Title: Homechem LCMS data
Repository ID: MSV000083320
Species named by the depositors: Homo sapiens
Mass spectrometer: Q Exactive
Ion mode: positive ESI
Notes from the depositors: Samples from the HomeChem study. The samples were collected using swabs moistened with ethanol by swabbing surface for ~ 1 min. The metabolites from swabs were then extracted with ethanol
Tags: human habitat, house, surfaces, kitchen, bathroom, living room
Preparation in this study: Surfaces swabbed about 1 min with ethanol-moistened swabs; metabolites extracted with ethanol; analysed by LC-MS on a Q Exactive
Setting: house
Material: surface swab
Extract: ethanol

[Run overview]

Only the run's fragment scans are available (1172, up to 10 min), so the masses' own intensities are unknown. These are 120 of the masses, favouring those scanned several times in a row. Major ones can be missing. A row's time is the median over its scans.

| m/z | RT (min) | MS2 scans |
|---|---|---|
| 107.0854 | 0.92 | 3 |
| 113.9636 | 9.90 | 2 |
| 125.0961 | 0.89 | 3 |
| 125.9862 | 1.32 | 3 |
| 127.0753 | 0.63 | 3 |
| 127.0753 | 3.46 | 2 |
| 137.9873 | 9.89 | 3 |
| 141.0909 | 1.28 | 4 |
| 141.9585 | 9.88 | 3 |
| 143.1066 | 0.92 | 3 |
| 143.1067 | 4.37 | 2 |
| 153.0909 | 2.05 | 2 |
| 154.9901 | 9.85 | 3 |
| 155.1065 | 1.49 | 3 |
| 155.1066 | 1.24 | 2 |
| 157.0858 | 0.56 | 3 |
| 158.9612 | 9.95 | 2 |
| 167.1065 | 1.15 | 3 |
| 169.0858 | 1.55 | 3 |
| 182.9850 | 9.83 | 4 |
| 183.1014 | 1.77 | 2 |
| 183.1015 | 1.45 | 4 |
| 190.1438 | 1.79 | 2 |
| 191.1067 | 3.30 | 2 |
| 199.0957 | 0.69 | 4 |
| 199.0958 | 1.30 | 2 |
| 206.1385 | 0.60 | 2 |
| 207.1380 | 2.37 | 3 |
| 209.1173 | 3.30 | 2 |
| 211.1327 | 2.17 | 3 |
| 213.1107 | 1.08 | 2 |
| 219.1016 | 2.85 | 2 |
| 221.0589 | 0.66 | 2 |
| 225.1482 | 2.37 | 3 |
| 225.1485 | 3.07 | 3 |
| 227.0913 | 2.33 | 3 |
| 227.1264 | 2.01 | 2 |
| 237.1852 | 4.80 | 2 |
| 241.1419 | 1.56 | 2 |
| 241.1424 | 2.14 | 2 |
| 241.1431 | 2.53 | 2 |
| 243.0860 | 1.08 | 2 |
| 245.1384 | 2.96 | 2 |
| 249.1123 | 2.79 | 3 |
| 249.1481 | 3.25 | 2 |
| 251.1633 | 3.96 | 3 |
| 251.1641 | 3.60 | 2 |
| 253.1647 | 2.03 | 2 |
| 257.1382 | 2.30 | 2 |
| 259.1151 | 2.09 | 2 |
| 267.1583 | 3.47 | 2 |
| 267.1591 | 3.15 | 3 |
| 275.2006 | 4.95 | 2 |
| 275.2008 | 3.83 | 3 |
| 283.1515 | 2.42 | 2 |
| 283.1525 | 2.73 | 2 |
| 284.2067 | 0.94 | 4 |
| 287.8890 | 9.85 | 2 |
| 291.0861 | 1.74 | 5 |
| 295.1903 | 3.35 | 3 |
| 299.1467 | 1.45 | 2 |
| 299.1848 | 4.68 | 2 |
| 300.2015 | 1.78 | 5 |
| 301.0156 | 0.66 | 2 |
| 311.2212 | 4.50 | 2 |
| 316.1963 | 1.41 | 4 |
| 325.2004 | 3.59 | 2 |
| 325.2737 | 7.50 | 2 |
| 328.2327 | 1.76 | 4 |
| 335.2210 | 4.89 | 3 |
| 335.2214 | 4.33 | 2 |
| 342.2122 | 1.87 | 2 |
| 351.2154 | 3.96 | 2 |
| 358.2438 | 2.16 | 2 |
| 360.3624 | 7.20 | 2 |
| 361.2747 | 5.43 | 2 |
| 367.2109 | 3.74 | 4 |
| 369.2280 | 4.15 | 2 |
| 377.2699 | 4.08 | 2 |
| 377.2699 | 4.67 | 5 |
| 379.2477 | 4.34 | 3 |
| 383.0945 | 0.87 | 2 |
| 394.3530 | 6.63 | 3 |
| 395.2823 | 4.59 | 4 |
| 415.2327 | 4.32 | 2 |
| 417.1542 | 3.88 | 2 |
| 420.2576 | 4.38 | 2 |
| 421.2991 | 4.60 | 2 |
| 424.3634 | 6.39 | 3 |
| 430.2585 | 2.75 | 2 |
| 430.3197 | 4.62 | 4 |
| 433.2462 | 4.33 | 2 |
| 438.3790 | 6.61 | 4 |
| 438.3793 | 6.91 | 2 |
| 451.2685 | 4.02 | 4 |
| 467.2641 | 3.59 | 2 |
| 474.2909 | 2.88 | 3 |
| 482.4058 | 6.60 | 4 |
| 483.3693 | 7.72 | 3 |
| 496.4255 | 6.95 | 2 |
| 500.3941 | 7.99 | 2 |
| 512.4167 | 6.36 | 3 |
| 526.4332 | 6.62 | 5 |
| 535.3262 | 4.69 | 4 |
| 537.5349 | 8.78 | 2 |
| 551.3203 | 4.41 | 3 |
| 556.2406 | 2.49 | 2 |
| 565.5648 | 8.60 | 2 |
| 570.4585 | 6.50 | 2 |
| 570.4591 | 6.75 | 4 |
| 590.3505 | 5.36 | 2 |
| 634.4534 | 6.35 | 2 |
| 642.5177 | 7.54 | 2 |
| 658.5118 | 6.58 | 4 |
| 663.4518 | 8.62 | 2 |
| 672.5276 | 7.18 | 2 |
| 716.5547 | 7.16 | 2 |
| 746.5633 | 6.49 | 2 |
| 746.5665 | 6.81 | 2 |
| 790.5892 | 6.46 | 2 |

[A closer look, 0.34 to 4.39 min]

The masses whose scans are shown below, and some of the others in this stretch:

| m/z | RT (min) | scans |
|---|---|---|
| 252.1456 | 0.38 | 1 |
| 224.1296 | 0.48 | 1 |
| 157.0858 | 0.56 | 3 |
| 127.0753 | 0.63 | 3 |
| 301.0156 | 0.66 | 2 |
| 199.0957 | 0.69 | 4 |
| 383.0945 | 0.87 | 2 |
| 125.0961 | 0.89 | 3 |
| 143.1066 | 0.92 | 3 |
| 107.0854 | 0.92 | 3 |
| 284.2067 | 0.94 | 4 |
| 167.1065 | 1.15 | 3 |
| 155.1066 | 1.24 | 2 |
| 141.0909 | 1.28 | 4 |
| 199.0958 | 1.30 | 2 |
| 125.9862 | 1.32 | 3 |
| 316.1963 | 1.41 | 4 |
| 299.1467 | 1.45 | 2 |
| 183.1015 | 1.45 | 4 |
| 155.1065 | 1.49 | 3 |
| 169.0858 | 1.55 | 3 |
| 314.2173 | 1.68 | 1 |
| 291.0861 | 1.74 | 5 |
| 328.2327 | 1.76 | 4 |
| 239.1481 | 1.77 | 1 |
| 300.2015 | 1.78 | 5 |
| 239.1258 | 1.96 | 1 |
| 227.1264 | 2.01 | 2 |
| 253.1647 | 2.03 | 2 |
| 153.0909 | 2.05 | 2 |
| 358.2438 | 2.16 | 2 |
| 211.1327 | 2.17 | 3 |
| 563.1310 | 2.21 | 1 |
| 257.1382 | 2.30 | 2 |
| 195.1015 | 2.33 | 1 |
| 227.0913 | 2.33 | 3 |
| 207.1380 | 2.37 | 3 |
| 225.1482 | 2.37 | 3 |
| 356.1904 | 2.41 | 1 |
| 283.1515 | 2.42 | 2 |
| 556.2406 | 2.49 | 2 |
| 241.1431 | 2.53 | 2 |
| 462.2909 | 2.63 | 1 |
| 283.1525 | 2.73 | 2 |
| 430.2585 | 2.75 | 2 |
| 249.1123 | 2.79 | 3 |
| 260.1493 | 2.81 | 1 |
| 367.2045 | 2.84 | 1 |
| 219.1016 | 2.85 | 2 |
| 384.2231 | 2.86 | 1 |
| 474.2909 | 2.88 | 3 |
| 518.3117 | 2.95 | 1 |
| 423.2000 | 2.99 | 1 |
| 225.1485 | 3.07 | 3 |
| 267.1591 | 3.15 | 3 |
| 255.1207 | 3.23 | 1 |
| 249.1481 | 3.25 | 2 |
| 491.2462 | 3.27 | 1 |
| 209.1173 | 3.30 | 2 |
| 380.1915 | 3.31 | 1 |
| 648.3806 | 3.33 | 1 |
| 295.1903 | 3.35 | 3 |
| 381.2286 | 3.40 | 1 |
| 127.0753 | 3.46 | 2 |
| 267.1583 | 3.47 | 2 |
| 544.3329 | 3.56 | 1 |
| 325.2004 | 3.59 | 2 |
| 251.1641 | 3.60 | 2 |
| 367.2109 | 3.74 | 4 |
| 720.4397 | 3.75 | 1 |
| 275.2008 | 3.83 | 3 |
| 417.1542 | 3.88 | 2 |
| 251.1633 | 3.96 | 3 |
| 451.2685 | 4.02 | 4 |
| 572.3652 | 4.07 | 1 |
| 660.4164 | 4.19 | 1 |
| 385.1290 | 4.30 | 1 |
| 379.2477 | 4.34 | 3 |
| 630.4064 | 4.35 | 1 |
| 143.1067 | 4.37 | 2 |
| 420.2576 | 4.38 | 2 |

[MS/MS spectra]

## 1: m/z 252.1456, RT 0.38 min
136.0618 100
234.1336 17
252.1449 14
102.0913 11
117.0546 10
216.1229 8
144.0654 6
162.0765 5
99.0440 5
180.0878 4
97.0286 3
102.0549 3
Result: C11H18N5O2+; most likely C11H17N5O2 as [M+H]+. No structure assigned.
Peaks: 252.1449 C11H18N5O2+ (precursor); 162.0765 C7H8N5+ loss of C4H10O2; 136.0618 C5H6N5+; 102.0913 C5H12NO+; 99.0440 C5H7O2+

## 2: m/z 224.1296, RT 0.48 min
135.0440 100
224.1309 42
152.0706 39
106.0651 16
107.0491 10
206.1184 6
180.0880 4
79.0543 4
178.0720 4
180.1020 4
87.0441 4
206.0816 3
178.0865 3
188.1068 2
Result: Small ions: 152.0706 C8H10NO2+, 107.0491 C7H7O+, 106.0651 C7H8N+.

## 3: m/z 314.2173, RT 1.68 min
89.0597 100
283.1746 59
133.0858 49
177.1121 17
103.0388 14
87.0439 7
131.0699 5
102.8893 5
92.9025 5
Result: C13H32NO7+; most likely C13H28O7 as [M+NH4]+. No structure assigned.
Peaks: 283.1746 C12H27O7+ loss of CH5N; 133.0858 C6H13O3+; 131.0699 C6H11O3+; 103.0388 C4H7O3+; 89.0597 C4H9O2+; 87.0439 C4H7O2+
Structure candidates for C13H28O7 [M+NH4]+, most likely first: hexaethylene glycol monomethyl ether, COCCOCCOCCOCCOCCOCCO 0.46; something else 0.54

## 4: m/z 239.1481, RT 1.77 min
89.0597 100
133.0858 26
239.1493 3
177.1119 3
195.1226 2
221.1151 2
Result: [M+H]+ of C10H22O6, probably pentaethylene glycol, OCCOCCOCCOCCOCCO.
Peaks: 239.1493 C10H23O6+ (precursor); 133.0858 C6H13O3+ from *CCOCCOCCO; 89.0597 C4H9O2+ from *CCOCCO
Structure candidates for C10H22O6 [M+H]+, most likely first: pentaethylene glycol, OCCOCCOCCOCCOCCO 0.90; something else 0.10

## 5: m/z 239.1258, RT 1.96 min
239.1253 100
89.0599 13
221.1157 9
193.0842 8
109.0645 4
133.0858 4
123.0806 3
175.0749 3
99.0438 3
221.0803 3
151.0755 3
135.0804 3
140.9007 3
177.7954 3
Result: Tentative composition C11H20NaO4+.
Peaks: 239.1253 C11H20NaO4+ (precursor); 221.1157 C11H18NaO3+ loss of H2O; 193.0842 C9H14NaO3+ loss of C2H6O; 151.0755 C9H11O2+; 135.0804 C9H11O+; 133.0858 C6H13O3+; 123.0806 C8H11O+; 109.0645 C7H9O+; 99.0438 C5H7O2+; 89.0599 C4H9O2+

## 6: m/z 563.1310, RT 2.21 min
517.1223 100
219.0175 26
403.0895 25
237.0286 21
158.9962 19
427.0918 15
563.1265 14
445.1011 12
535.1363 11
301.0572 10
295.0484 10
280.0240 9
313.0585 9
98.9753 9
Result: Losses from the precursor: CO to 535.1363.

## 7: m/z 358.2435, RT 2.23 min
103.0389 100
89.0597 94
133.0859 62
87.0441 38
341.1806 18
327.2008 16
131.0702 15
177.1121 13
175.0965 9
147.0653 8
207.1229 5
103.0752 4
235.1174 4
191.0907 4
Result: Tentative composition C15H36NO8+.
Peaks: 327.2008 C14H31O8+ loss of CH5N; 177.1121 C8H17O4+; 175.0965 C8H15O4+; 147.0653 C6H11O4+; 133.0859 C6H13O3+; 131.0702 C6H11O3+; 103.0752 C5H11O2+; 103.0389 C4H7O3+; 89.0597 C4H9O2+; 87.0441 C4H7O2+

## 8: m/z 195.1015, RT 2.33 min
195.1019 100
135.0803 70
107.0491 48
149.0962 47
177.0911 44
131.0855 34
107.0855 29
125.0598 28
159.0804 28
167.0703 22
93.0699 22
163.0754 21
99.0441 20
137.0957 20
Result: Ion formula C11H15O3+; adduct and structure open. A better scan would help confirm this.
Peaks: 195.1019 C11H15O3+ (precursor); 177.0911 C11H13O2+ loss of H2O; 167.0703 C9H11O3+ loss of C2H4; 163.0754 C10H11O2+ loss of CH4O; 159.0804 C11H11O+ loss of 2 H2O; 149.0962 C10H13O+ loss of CH2O2; 137.0957 C9H13O+ loss of C2H2O2; 135.0803 C9H11O+ loss of C2H4O2; 131.0855 C10H11+ loss of CH2O2 + H2O; 125.0598 C7H9O2+ loss of C4H6O; 107.0855 C8H11+ loss of C3H4O3; 107.0491 C7H7O+ loss of C4H8O2; 99.0441 C5H7O2+ loss of C6H8O; 93.0699 C7H9+

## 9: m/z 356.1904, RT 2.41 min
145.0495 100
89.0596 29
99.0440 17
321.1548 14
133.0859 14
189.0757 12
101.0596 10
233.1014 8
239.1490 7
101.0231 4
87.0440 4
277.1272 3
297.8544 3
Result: Small ions: 145.0495 C6H9O4+, 133.0859 C6H13O3+, 101.0596 C5H9O2+, 99.0440 C5H7O2+, 89.0596 C4H9O2+.

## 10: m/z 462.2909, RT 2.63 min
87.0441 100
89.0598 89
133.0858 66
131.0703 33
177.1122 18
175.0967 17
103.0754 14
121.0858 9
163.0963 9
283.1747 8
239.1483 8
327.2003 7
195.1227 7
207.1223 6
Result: Tentatively OCCOCCOCCOCCOCCOCCOCCOCCOCCOCO or a related isomer (C19H40O11, [M+NH4]+).
Peaks: 327.2003 C14H31O8+; 283.1747 C12H27O7+; 239.1483 C10H23O6+; 207.1223 C9H19O5+; 195.1227 C8H19O5+; 177.1122 C8H17O4+; 175.0967 C8H15O4+; 163.0963 C7H15O4+; 133.0858 C6H13O3+; 131.0703 C6H11O3+; 121.0858 C5H13O3+; 103.0754 C5H11O2+; 89.0598 C4H9O2+; 87.0441 C4H7O2+

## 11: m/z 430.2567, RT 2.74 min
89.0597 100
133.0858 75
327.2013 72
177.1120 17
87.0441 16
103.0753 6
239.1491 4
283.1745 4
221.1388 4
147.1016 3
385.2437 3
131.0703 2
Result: Small ions: 133.0858 C6H13O3+, 103.0753 C5H11O2+, 89.0597 C4H9O2+, 87.0441 C4H7O2+. Tentative formulas, best first: C18H41NO8P+, score 0.25; C23H37NNaO5+, score 0.08.

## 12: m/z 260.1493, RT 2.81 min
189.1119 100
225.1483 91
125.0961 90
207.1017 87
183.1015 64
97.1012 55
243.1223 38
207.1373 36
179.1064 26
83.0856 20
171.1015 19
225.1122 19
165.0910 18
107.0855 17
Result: C12H22NO5+; most likely C12H18O5 as [M+NH4]+. No structure assigned.
Peaks: 243.1223 C12H19O5+ loss of NH3; 225.1122 C12H17O4+ loss of H2O + NH3; 207.1017 C12H15O3+ loss of 2 H2O + NH3; 189.1119 C9H17O4+ loss of C3H5NO; 183.1015 C10H15O3+ loss of C2H7NO2; 179.1064 C11H15O2+; 171.1015 C9H15O3+ loss of C3H7NO2; 165.0910 C10H13O2+; 125.0961 C8H13O+; 107.0855 C8H11+; 97.1012 C7H13+; 83.0856 C6H11+

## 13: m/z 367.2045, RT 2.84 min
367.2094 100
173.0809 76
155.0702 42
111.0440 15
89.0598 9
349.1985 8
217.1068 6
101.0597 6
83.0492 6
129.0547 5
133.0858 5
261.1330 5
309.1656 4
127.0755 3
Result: Small ions: 155.0702 C8H11O3+, 133.0858 C6H13O3+, 129.0547 C6H9O3+, 111.0440 C6H7O2+, 101.0597 C5H9O2+, 89.0598 C4H9O2+, 83.0492 C5H7O+.

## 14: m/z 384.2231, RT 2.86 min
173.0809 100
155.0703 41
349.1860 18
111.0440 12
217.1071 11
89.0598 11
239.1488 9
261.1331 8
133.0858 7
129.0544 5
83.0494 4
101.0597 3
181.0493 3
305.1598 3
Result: Tentatively O=C(O)CCCCC(=O)OCCOCCOCCOCCOCCO (C16H30O9, [M+NH4]+).
Peaks: 349.1860 C16H29O8+ loss of H2O + NH3; 239.1488 C10H23O6+; 173.0809 C8H13O4+; 155.0703 C8H11O3+; 133.0858 C6H13O3+; 129.0544 C6H9O3+; 111.0440 C6H7O2+; 89.0598 C4H9O2+; 83.0494 C5H7O+
Structure candidates for C16H30O9 [M+NH4]+, most likely first: O=C(O)CCCCC(=O)OCCOCCOCCOCCOCCO 0.52; something else 0.48

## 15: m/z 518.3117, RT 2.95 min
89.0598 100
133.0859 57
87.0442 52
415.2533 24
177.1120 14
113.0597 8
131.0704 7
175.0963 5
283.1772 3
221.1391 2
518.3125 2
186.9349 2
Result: Tentative formulas, best first: C29H44NO7+, score 0.80. If C29H44NO7+: fragments: 175.0963 C8H15O4+, 131.0704 C6H11O3+, 113.0597 C6H9O2+, 87.0442 C4H7O2+.

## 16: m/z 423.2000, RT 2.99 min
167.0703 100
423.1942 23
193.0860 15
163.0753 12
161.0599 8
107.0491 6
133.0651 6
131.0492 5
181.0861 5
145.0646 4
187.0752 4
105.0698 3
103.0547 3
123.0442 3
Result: Tentatively 5,5'-Dimethoxysecoisolariciresinol, COc1cc(CC(CO)C(CO)Cc2cc(OC)c(O)c(OC)c2)cc(OC)c1O (C22H30O8, [M+H]+).
Peaks: 193.0860 C11H13O3+; 181.0861 C10H13O3+; 167.0703 C9H11O3+; 163.0753 C10H11O2+; 161.0599 C10H9O2+; 133.0651 C9H9O+; 131.0492 C9H7O+; 107.0491 C7H7O+
Structure candidates for C22H30O8 [M+H]+, most likely first: 5,5'-Dimethoxysecoisolariciresinol, COc1cc(CC(CO)C(CO)Cc2cc(OC)c(O)c(OC)c2)cc(OC)c1O 0.56; COc1cc(CC(O)C(O)CC(O)CCc2cc(OC)c(O)c(OC)c2)ccc1O 0.04; something else 0.40

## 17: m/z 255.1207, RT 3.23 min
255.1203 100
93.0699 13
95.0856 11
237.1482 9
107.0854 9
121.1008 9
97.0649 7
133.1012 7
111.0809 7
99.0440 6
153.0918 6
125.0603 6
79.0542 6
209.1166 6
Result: Tentative composition C11H20NaO5+. Another ion of the same compound would help confirm this.
Peaks: 255.1203 C11H20NaO5+ (precursor); 153.0918 C9H13O2+; 133.1012 C10H13+; 125.0603 C7H9O2+; 121.1008 C9H13+; 111.0809 C7H11O+; 107.0854 C8H11+; 99.0440 C5H7O2+; 97.0649 C6H9O+; 95.0856 C7H11+; 93.0699 C7H9+; 79.0542 C6H7+

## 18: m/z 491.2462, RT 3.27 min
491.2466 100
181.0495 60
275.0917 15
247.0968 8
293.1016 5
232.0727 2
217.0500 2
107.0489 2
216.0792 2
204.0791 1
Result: C21H40NaO11+; most likely C21H40O11 as [M+Na]+. No structure assigned. Another ion of the same compound would help confirm this.
Peaks: 491.2466 C21H40NaO11+ (precursor); 247.0968 C14H15O4+; 217.0500 C12H9O4+; 181.0495 C9H9O4+

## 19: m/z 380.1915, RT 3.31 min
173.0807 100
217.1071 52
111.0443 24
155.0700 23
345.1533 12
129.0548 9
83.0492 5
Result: [M+NH4]+ of C16H26O9, probably O=C(O)CCCCC(=O)OCCOCCOC(=O)CCCCC(=O)O.
Peaks: 345.1533 C16H25O8+ loss of H2O + NH3; 217.1071 C10H17O5+ from *CCOCCOC(=O)CCCCC(=O)O; 173.0807 C8H13O4+ from *CCOC(=O)CCCCC(=O)O; 155.0700 C8H11O3+; 129.0548 C6H9O3+ from *C(=O)CCCCC(=O)O; 111.0443 C6H7O2+; 83.0492 C5H7O+
Structure candidates for C16H26O9 [M+NH4]+, most likely first: O=C(O)CCCCC(=O)OCCOCCOC(=O)CCCCC(=O)O 0.79; something else 0.21

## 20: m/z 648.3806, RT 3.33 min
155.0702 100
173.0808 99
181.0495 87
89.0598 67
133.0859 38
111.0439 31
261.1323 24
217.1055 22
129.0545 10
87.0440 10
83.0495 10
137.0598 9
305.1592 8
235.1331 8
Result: Tentatively O=C(O)CCCCC(=O)OCCOCCOCCOCCOCCOCCOCCOCCOCCOCCOCCO or a related isomer (C28H54O15, [M+NH4]+).
Peaks: 305.1592 C14H25O7+; 261.1323 C12H21O6+; 235.1331 C14H19O3+; 181.0495 C9H9O4+; 173.0808 C8H13O4+; 155.0702 C8H11O3+; 137.0598 C8H9O2+; 133.0859 C6H13O3+; 129.0545 C6H9O3+; 111.0439 C6H7O2+; 89.0598 C4H9O2+; 87.0440 C4H7O2+; 83.0495 C5H7O+
Structure candidates for C28H54O15 [M+NH4]+, most likely first: O=C(O)CCCCC(=O)OCCOCCOCCOCCOCCOCCOCCOCCOCCOCCOCCO 0.43; something else 0.57

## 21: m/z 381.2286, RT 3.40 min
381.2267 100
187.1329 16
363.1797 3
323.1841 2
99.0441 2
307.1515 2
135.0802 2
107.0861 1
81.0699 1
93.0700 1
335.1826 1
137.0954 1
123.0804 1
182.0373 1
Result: Small ions: 135.0802 C9H11O+, 123.0804 C8H11O+, 107.0861 C8H11+, 99.0441 C5H7O2+, 93.0700 C7H9+, 81.0699 C6H9+.

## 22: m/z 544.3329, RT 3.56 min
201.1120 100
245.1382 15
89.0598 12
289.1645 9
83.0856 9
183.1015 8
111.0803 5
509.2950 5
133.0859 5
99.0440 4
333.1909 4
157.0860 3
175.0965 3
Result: Tentatively O=C(CCCCCCC(=O)OCCOCCOCCOCCO)OCCOCCOCCOCCO (C24H46O12, [M+NH4]+).
Peaks: 509.2950 C24H45O11+ loss of H2O + NH3; 289.1645 C14H25O6+; 245.1382 C12H21O5+; 201.1120 C10H17O4+; 183.1015 C10H15O3+; 133.0859 C6H13O3+; 111.0803 C7H11O+; 99.0440 C5H7O2+; 89.0598 C4H9O2+; 83.0856 C6H11+
Structure candidates for C24H46O12 [M+NH4]+, most likely first: O=C(CCCCCCC(=O)OCCOCCOCCOCCO)OCCOCCOCCOCCO 0.62; something else 0.38

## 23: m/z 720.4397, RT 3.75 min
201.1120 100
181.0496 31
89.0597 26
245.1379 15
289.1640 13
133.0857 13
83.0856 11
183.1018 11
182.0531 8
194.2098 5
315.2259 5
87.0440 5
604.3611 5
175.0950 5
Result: C32H66NO16+; most likely C32H62O16 as [M+NH4]+. No structure assigned.
Peaks: 289.1640 C14H25O6+; 245.1379 C12H21O5+; 201.1120 C10H17O4+; 183.1018 C10H15O3+; 181.0496 C9H9O4+; 133.0857 C6H13O3+; 89.0597 C4H9O2+; 87.0440 C4H7O2+; 83.0856 C6H11+
Structure candidates for C32H62O16 [M+NH4]+, most likely first: O=C(CCCCCCC(=O)OCCOCCOCCOCCOCCOCCO)OCCOCCOCCOCCOCCOCCO (in silico) 0.08; O=C(O)CCCCCCC(=O)OCCOCCOCCOCCOCCOCCOCCOCCOCCOCCOCCOCCO (in silico) 0.08; something else 0.84

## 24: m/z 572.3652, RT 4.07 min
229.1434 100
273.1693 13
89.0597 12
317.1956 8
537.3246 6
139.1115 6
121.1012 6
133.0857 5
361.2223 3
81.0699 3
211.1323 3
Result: Tentatively O=C(CCCCCCCCC(=O)OCCOCCOCCOCCO)OCCOCCOCCOCCO (C26H50O12, [M+NH4]+).
Peaks: 273.1693 C14H25O5+; 229.1434 C12H21O4+; 139.1115 C9H15O+; 133.0857 C6H13O3+; 121.1012 C9H13+; 89.0597 C4H9O2+
Structure candidates for C26H50O12 [M+NH4]+, most likely first: O=C(CCCCCCCCC(=O)OCCOCCOCCOCCO)OCCOCCOCCOCCO 0.67; something else 0.33

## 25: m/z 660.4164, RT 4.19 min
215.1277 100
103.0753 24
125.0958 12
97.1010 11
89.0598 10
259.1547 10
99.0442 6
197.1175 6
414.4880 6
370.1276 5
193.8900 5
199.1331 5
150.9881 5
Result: Tentative formulas, best first: C30H62NO14+, score 0.69. The first would be C30H58O14 as [M+NH4]+. If C30H62NO14+: fragment formulas: 259.1547 C13H23O5+, 215.1277 C11H19O4+, 199.1331 C11H19O3+, 197.1175 C11H17O3+, 125.0958 C8H13O+, 103.0753 C5H11O2+, 99.0442 C5H7O2+, 97.1010 C7H13+, 89.0598 C4H9O2+.

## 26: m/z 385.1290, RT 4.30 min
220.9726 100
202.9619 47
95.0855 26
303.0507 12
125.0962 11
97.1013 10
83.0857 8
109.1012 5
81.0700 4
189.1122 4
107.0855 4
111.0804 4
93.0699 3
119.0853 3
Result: Likely Dicyclohexyl sulfosuccinate, O=C(CC(C(=O)OC1CCCCC1)S(=O)(=O)O)OC1CCCCC1 or a close isomer (C16H26O7S, [M+Na]+).
Peaks: 303.0507 C10H16NaO7S+ loss of C6H10; 220.9726 C4H6NaO7S+; 202.9619 C4H4NaO6S+; 125.0962 C8H13O+; 109.1012 C8H13+; 97.1013 C7H13+; 95.0855 C7H11+; 83.0857 C6H11+; 81.0700 C6H9+
Structure candidates for C16H26O7S [M+Na]+, most likely first: Dicyclohexyl sulfosuccinate, O=C(CC(C(=O)OC1CCCCC1)S(=O)(=O)O)OC1CCCCC1 0.47; something else 0.53

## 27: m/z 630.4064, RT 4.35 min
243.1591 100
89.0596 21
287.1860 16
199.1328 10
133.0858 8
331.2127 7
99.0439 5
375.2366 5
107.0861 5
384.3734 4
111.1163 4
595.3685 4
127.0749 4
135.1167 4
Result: C29H60NO13+; most likely C29H56O13 as [M+NH4]+. No structure assigned.
Peaks: 287.1860 C15H27O5+; 243.1591 C13H23O4+; 199.1328 C11H19O3+; 133.0858 C6H13O3+; 111.1163 C8H15+; 107.0861 C8H11+; 99.0439 C5H7O2+; 89.0596 C4H9O2+
Structure candidates for C29H56O13 [M+NH4]+, most likely first: O=C(O)CCCCCCCCCC(=O)OCCOCCOCCOCCOCCOCCOCCOCCOCCO (in silico) 0.09; O=C(CCCCCCCCCC(=O)OCCOCCOCCOCCOCCO)OCCOCCOCCOCCO (in silico) 0.03; something else 0.88

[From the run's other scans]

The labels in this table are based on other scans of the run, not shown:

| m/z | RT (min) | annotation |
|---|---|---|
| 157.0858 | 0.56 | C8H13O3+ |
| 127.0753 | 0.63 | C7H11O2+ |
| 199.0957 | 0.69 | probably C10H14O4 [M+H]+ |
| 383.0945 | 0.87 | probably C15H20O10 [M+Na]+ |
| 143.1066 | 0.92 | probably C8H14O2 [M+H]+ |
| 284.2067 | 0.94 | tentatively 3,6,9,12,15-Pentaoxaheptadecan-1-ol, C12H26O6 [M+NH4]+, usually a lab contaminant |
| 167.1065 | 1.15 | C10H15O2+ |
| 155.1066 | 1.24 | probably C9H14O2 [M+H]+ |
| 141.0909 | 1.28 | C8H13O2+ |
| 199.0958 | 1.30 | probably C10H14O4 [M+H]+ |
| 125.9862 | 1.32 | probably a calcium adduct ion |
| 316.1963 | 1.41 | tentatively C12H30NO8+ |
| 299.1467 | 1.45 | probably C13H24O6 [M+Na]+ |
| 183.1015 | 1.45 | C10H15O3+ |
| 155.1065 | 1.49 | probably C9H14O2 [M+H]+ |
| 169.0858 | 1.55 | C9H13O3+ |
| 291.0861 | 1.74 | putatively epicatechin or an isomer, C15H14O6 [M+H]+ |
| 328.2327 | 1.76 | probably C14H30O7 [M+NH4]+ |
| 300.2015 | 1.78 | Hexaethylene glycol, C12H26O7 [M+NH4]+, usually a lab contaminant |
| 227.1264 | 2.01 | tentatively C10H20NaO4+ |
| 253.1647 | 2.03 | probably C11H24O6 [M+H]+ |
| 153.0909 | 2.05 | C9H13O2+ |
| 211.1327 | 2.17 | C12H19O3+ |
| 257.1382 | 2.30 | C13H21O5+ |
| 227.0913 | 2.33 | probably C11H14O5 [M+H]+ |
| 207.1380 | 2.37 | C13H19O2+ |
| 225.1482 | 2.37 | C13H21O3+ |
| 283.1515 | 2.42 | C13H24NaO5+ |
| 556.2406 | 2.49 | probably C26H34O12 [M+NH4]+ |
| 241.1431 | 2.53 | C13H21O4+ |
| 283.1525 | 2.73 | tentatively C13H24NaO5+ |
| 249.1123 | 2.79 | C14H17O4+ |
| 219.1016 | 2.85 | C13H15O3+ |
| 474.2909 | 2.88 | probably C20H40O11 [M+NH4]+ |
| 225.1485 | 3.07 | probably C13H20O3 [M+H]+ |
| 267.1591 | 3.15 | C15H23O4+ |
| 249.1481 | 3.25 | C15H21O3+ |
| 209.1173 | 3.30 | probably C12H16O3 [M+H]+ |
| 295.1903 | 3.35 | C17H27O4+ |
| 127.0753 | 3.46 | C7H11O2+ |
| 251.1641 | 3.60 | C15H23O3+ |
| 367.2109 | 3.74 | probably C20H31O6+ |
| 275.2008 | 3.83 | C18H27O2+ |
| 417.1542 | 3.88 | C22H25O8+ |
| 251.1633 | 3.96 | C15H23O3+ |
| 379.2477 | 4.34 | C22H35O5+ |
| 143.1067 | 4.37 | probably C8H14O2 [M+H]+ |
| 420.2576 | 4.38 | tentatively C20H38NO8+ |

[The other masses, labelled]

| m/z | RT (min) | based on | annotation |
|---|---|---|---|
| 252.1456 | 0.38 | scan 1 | probably C11H17N5O2 [M+H]+ |
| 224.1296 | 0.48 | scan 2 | no label |
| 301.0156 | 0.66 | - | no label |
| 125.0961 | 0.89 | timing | probably [M+H-H2O]+ of the molecule that gives 143.1066 (C8H14O2) |
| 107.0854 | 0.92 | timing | probably [M+H-2H2O]+ of the molecule that gives 143.1066 (C8H14O2) |
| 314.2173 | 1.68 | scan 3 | probably C13H28O7 [M+NH4]+ |
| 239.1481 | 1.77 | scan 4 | likely pentaethylene glycol, C10H22O6 [M+H]+, usually a lab contaminant |
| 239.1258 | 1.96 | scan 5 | tentatively C11H20NaO4+ |
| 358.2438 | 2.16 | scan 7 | tentatively C15H36NO8+, in a PEG-type series, so probably a contaminant |
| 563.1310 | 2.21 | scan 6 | no label |
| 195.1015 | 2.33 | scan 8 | probably C11H15O3+ |
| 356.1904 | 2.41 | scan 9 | no label |
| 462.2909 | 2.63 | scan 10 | tentatively OCCOCCOCCOCCOCCOCCOCCOCCOCCOCO or an isomer, C19H40O11 [M+NH4]+, usually a lab contaminant |
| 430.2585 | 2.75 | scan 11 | no label |
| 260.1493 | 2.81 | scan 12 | probably C12H18O5 [M+NH4]+ |
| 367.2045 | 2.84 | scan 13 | no label |
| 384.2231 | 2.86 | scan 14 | tentatively O=C(O)CCCCC(=O)OCCOCCOCCOCCOCCO, C16H30O9 [M+NH4]+, usually a lab contaminant |
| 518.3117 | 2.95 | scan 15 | no label |
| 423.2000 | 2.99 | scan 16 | tentatively 5,5'-Dimethoxysecoisolariciresinol, C22H30O8 [M+H]+ |
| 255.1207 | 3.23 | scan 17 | tentatively C11H20NaO5+ |
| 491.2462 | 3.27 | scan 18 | probably C21H40O11 [M+Na]+ |
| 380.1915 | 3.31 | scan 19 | likely O=C(O)CCCCC(=O)OCCOCCOC(=O)CCCCC(=O)O, C16H26O9 [M+NH4]+, usually a lab contaminant |
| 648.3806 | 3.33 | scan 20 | tentatively O=C(O)CCCCC(=O)OCCOCCOCCOCCOCCOCCOCCOCCOCCOCCOCCO or an isomer, C28H54O15 [M+NH4]+, usually a lab contaminant |
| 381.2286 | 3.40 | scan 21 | no label |
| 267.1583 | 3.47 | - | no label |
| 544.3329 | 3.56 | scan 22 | tentatively O=C(CCCCCCC(=O)OCCOCCOCCOCCO)OCCOCCOCCOCCO, C24H46O12 [M+NH4]+, usually a lab contaminant |
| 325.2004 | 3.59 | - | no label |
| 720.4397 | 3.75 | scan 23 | probably C32H62O16 [M+NH4]+, in a PEG-type series, so probably a contaminant |
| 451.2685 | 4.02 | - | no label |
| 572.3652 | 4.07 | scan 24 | tentatively O=C(CCCCCCCCC(=O)OCCOCCOCCOCCO)OCCOCCOCCOCCO, C26H50O12 [M+NH4]+, usually a lab contaminant |
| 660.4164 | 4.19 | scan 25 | no label |
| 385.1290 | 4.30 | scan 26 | likely Dicyclohexyl sulfosuccinate or an isomer, C16H26O7S [M+Na]+, usually a lab contaminant |
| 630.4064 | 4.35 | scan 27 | probably C29H56O13 [M+NH4]+ |

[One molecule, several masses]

- At 0.92 min, 3 masses probably come from one molecule, C8H14O2: 143.1066 [M+H]+, 125.0961 [M+H-H2O]+ and 107.0854 [M+H-2H2O]+.